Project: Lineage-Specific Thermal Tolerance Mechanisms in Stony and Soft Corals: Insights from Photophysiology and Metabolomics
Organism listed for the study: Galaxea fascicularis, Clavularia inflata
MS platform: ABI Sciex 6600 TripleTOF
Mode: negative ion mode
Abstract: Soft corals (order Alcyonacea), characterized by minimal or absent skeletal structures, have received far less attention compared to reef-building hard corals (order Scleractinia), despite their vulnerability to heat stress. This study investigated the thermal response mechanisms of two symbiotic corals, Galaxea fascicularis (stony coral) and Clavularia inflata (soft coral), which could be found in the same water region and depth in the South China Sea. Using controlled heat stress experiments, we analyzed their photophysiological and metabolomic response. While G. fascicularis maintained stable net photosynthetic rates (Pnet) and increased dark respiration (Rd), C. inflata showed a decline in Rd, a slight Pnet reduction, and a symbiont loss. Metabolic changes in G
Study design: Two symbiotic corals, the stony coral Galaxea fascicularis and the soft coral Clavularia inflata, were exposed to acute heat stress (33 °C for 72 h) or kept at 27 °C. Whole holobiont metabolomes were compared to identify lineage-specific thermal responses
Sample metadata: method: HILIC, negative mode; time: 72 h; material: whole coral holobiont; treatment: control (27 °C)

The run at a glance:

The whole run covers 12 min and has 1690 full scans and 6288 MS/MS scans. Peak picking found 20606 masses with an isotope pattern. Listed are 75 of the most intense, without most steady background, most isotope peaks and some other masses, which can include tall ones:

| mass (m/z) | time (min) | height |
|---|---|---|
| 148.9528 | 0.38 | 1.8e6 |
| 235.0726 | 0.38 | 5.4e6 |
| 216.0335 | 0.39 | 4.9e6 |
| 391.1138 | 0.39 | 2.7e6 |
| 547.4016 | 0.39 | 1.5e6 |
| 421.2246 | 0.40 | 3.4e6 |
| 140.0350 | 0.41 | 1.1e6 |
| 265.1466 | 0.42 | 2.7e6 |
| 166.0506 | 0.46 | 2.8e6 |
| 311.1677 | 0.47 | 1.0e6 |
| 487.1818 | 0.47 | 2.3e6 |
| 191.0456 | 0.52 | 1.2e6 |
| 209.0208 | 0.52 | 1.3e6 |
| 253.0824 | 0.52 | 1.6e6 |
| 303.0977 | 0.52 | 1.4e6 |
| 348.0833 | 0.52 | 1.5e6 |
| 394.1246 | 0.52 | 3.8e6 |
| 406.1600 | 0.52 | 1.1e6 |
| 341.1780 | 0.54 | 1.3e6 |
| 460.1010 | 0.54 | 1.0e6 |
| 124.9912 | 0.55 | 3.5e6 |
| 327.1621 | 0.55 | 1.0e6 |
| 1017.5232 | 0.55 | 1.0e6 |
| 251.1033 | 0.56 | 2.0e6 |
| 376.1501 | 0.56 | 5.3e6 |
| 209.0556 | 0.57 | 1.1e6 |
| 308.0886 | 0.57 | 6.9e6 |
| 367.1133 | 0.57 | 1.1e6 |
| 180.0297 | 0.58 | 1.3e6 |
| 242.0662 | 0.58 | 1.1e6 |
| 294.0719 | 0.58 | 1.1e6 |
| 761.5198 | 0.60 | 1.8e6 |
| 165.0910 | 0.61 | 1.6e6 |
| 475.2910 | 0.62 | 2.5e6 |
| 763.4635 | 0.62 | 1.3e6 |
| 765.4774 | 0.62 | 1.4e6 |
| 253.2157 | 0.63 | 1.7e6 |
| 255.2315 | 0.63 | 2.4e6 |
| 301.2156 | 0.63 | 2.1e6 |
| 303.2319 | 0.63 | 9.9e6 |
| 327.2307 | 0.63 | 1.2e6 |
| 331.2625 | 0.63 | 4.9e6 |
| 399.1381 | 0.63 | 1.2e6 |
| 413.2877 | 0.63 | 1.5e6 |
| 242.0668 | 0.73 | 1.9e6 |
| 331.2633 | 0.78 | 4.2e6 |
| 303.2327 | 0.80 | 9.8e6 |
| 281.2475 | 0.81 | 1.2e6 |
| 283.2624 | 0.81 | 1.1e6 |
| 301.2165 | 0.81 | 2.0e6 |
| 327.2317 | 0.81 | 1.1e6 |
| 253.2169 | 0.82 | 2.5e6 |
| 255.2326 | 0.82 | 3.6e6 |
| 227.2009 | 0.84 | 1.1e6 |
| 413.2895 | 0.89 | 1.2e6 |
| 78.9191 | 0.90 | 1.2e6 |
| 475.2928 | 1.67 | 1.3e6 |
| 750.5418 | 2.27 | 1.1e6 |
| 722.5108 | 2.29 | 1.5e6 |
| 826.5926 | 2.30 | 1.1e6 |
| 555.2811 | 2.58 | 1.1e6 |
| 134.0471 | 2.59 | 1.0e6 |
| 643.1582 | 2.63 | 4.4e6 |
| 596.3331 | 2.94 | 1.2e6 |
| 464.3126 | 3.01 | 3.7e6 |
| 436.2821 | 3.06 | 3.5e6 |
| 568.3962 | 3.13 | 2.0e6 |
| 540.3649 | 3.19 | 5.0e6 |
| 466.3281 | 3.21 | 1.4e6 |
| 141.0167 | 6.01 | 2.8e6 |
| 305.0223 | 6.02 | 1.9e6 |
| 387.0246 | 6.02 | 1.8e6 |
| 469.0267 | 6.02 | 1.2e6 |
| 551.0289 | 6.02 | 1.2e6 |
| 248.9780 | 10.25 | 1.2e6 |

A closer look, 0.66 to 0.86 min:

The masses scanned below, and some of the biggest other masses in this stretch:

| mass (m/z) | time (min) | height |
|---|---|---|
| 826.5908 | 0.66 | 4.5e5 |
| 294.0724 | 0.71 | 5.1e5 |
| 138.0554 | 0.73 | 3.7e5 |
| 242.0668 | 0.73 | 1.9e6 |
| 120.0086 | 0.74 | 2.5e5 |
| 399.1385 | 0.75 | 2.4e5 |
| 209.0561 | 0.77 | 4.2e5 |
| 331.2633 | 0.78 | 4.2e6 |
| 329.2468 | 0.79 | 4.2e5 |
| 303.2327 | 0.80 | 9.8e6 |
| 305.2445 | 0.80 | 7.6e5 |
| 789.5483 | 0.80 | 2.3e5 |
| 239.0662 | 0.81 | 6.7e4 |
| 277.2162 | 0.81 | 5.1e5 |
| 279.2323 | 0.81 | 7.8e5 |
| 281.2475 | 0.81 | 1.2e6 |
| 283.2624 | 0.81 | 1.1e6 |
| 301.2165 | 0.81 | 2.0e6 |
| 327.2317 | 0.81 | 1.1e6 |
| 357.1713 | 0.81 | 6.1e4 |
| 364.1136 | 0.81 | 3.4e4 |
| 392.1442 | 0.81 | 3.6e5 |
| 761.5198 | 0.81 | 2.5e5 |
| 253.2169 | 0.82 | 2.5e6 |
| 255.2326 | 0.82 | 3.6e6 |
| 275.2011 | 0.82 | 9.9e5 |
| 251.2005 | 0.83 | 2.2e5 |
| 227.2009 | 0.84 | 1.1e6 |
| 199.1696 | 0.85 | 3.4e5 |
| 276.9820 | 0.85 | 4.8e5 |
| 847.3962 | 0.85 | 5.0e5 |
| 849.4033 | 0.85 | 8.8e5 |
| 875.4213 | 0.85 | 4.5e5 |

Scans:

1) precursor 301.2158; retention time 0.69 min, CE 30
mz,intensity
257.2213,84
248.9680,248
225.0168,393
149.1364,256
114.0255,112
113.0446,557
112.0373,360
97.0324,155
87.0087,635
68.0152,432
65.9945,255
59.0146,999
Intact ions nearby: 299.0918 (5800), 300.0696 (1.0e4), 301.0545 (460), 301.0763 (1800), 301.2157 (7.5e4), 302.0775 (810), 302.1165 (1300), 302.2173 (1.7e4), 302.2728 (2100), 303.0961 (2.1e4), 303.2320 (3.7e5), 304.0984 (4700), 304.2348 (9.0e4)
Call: Ion formula C20H29O2-; adduct and structure open. A better scan would help confirm this. Some main peaks are unassigned, so the spectrum may be mixed.

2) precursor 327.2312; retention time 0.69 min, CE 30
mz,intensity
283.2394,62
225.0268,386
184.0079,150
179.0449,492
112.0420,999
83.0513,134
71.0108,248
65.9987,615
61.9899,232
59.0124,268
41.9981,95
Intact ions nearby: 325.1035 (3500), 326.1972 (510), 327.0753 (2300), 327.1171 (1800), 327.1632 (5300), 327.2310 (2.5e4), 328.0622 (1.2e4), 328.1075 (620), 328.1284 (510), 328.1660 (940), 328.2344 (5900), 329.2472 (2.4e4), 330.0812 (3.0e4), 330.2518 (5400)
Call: Ion formula C22H31O2-; adduct and structure open. A better scan would help confirm this.

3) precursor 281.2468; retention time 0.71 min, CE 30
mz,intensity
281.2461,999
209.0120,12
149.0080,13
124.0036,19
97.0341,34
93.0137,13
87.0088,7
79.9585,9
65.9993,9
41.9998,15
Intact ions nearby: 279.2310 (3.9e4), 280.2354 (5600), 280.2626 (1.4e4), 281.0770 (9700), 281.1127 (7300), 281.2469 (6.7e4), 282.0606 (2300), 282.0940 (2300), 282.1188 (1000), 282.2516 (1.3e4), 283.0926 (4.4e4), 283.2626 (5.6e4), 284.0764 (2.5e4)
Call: Ion formula C18H33O2-; adduct and structure open. A better scan would help confirm this.

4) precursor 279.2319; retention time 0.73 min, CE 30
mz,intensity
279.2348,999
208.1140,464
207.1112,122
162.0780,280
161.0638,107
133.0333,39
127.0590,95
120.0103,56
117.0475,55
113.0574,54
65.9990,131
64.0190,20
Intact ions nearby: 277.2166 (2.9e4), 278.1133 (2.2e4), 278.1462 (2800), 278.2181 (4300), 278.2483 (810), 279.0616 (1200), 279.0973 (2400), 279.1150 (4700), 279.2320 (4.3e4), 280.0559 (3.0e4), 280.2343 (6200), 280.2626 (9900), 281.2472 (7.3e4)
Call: Tentative composition C18H31O2-. A better scan would help confirm this.

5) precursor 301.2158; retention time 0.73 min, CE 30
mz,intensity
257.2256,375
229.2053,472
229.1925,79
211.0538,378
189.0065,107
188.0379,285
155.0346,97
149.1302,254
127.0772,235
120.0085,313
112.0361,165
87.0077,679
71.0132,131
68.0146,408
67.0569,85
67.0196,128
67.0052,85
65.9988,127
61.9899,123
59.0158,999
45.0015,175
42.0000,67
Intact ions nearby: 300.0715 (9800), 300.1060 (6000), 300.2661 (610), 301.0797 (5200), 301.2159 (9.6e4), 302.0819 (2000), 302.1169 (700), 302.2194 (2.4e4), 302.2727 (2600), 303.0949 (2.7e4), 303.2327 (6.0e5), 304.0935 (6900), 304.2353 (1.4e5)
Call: Precursor loses CO2 to 257.2256. By mass alone: 87.0077 C3H3O3-, 71.0132 C3H3O2-, 68.0146 C3H2NO-, 67.0569 C5H7-.

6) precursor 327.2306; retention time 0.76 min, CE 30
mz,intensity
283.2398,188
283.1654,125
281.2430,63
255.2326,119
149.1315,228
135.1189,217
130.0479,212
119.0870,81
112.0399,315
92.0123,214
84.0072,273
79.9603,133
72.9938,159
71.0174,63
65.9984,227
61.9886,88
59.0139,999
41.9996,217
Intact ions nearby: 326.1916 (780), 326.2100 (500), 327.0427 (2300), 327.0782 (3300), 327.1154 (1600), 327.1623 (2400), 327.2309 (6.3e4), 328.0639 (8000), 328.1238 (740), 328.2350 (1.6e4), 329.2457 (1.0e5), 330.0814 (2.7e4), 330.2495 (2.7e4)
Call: Ion formula C22H31O2-; adduct and structure open. A better scan would help confirm this.

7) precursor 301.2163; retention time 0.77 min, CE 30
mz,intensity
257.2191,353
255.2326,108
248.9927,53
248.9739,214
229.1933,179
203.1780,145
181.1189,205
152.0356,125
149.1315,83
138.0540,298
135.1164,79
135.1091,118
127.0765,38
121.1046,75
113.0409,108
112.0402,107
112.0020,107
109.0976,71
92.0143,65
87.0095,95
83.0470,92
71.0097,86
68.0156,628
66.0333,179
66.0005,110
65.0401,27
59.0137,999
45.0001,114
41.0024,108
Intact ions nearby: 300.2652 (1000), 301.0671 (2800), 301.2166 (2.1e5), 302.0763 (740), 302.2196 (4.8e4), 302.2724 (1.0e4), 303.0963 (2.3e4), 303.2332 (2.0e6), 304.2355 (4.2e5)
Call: By mass alone: 87.0095 C3H3O3-, 68.0156 C3H2NO-, 59.0137 C2H3O2-, 41.0024 C2HO-.

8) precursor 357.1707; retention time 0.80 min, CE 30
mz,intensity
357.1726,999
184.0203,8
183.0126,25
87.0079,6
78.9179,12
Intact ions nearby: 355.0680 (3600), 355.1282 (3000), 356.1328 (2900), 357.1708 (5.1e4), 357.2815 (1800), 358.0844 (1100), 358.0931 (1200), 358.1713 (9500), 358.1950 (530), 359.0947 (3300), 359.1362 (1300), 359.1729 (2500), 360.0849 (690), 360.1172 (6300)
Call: Tentative composition C19H22FN4O2-. A better scan would help confirm this.

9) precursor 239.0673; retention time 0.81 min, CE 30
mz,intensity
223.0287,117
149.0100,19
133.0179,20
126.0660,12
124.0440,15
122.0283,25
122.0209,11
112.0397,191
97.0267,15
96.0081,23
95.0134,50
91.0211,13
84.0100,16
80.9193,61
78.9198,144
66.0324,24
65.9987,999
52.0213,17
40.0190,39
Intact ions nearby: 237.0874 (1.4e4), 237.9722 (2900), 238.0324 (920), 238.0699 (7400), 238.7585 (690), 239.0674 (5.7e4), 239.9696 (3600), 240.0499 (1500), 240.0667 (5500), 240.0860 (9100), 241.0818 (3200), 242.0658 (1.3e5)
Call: Tentative composition C10H11N2O5-. Another ion of the same compound would help confirm this.
Assigned peaks: 65.9987 C3NO- | 95.0134 C5H3O2- | 112.0397 C5H6NO2-

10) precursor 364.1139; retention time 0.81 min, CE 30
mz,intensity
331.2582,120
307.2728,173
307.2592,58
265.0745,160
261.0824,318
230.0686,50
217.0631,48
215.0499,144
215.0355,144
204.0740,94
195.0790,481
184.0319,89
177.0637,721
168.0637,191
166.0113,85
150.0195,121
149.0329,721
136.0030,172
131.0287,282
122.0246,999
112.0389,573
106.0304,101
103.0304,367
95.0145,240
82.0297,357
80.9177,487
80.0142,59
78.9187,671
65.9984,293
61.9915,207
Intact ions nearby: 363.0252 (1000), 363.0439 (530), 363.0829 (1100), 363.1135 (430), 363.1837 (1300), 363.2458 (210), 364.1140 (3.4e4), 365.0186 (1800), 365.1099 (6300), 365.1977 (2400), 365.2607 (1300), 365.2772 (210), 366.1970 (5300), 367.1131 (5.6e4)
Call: Ranked ion formulas (unconfirmed): C16H18N3O7-, score 0.28.

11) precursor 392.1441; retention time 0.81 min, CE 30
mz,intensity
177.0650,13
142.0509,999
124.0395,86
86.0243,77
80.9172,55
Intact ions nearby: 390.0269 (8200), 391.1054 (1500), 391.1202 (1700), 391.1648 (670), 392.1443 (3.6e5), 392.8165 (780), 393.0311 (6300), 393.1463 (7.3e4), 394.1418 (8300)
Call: Ranked ion formulas (unconfirmed): C18H22N3O7-, score 0.56. The first would be C18H23N3O7 as [M-H]-. If C18H22N3O7-: peaks explained: 142.0509 C6H8NO3-, 124.0395 C6H6NO2-, 86.0243 C3H4NO2-.

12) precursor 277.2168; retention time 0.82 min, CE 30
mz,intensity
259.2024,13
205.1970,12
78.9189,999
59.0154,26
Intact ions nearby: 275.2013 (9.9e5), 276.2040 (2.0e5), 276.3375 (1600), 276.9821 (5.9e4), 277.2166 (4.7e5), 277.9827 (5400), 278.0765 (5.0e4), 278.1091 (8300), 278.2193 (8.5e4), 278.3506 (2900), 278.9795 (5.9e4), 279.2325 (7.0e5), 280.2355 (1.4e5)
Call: Ion formula C16H30NaO2-; adduct and structure open. Another ion of the same compound would help confirm this. Some main peaks are unassigned, so the spectrum may be mixed.

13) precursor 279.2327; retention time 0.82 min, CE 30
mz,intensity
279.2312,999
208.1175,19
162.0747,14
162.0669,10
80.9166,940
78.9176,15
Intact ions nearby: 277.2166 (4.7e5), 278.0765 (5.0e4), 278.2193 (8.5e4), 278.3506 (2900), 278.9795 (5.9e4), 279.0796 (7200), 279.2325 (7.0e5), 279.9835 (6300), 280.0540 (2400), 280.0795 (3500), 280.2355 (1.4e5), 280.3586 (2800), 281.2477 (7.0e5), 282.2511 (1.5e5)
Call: Ion formula C18H31O2-; adduct and structure open. A better scan would help confirm this.

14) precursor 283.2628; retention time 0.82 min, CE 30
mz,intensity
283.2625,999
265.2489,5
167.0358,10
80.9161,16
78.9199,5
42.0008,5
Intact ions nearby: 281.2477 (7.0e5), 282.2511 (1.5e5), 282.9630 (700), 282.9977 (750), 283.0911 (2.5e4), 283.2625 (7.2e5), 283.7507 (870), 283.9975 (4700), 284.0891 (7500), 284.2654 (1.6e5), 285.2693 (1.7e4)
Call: Tentative composition C18H35O2-.

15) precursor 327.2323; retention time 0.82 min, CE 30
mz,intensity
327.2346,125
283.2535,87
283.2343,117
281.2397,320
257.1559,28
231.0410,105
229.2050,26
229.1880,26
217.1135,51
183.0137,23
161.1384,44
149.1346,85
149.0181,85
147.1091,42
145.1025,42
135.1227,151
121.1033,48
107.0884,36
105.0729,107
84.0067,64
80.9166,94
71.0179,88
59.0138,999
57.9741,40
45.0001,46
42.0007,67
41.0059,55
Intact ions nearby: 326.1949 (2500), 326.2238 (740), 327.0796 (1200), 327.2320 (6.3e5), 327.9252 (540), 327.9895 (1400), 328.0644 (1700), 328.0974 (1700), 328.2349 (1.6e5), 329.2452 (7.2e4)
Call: Tentative composition C22H31O2-.
Assigned peaks: 59.0138 C2H3O2- | 121.1033 C9H13- | 145.1025 C11H13- | 149.1346 C11H17- | 327.2346 precursor

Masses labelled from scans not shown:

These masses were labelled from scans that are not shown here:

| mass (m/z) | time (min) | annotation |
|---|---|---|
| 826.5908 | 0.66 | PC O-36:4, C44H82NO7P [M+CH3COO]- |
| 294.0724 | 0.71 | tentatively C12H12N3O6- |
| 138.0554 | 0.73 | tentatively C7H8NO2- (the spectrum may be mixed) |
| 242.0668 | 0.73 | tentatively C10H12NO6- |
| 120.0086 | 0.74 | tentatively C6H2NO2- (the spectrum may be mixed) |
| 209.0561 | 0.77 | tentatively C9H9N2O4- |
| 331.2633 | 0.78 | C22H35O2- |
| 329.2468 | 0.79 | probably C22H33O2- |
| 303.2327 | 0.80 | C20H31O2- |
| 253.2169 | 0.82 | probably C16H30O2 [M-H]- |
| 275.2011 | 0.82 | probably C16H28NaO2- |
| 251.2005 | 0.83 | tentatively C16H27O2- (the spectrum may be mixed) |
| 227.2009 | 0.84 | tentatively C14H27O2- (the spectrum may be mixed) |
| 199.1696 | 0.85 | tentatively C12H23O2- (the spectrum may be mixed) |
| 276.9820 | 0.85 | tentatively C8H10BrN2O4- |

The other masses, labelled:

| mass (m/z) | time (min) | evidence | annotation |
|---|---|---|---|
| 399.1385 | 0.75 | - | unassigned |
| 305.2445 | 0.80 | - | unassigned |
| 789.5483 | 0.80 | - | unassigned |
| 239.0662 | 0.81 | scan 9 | tentatively C10H11N2O5- |
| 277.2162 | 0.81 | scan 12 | probably C16H30NaO2- (the spectrum may be mixed) |
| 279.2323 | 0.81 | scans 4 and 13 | tentatively C18H31O2- |
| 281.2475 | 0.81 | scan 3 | probably C18H33O2- |
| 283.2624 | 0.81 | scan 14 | tentatively C18H35O2- |
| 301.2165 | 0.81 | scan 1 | probably C20H29O2- (the spectrum may be mixed) |
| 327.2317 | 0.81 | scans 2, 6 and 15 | probably C22H31O2- |
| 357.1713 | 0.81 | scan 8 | tentatively C19H22FN4O2- |
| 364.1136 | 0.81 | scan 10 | unassigned |
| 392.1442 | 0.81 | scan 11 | unassigned |
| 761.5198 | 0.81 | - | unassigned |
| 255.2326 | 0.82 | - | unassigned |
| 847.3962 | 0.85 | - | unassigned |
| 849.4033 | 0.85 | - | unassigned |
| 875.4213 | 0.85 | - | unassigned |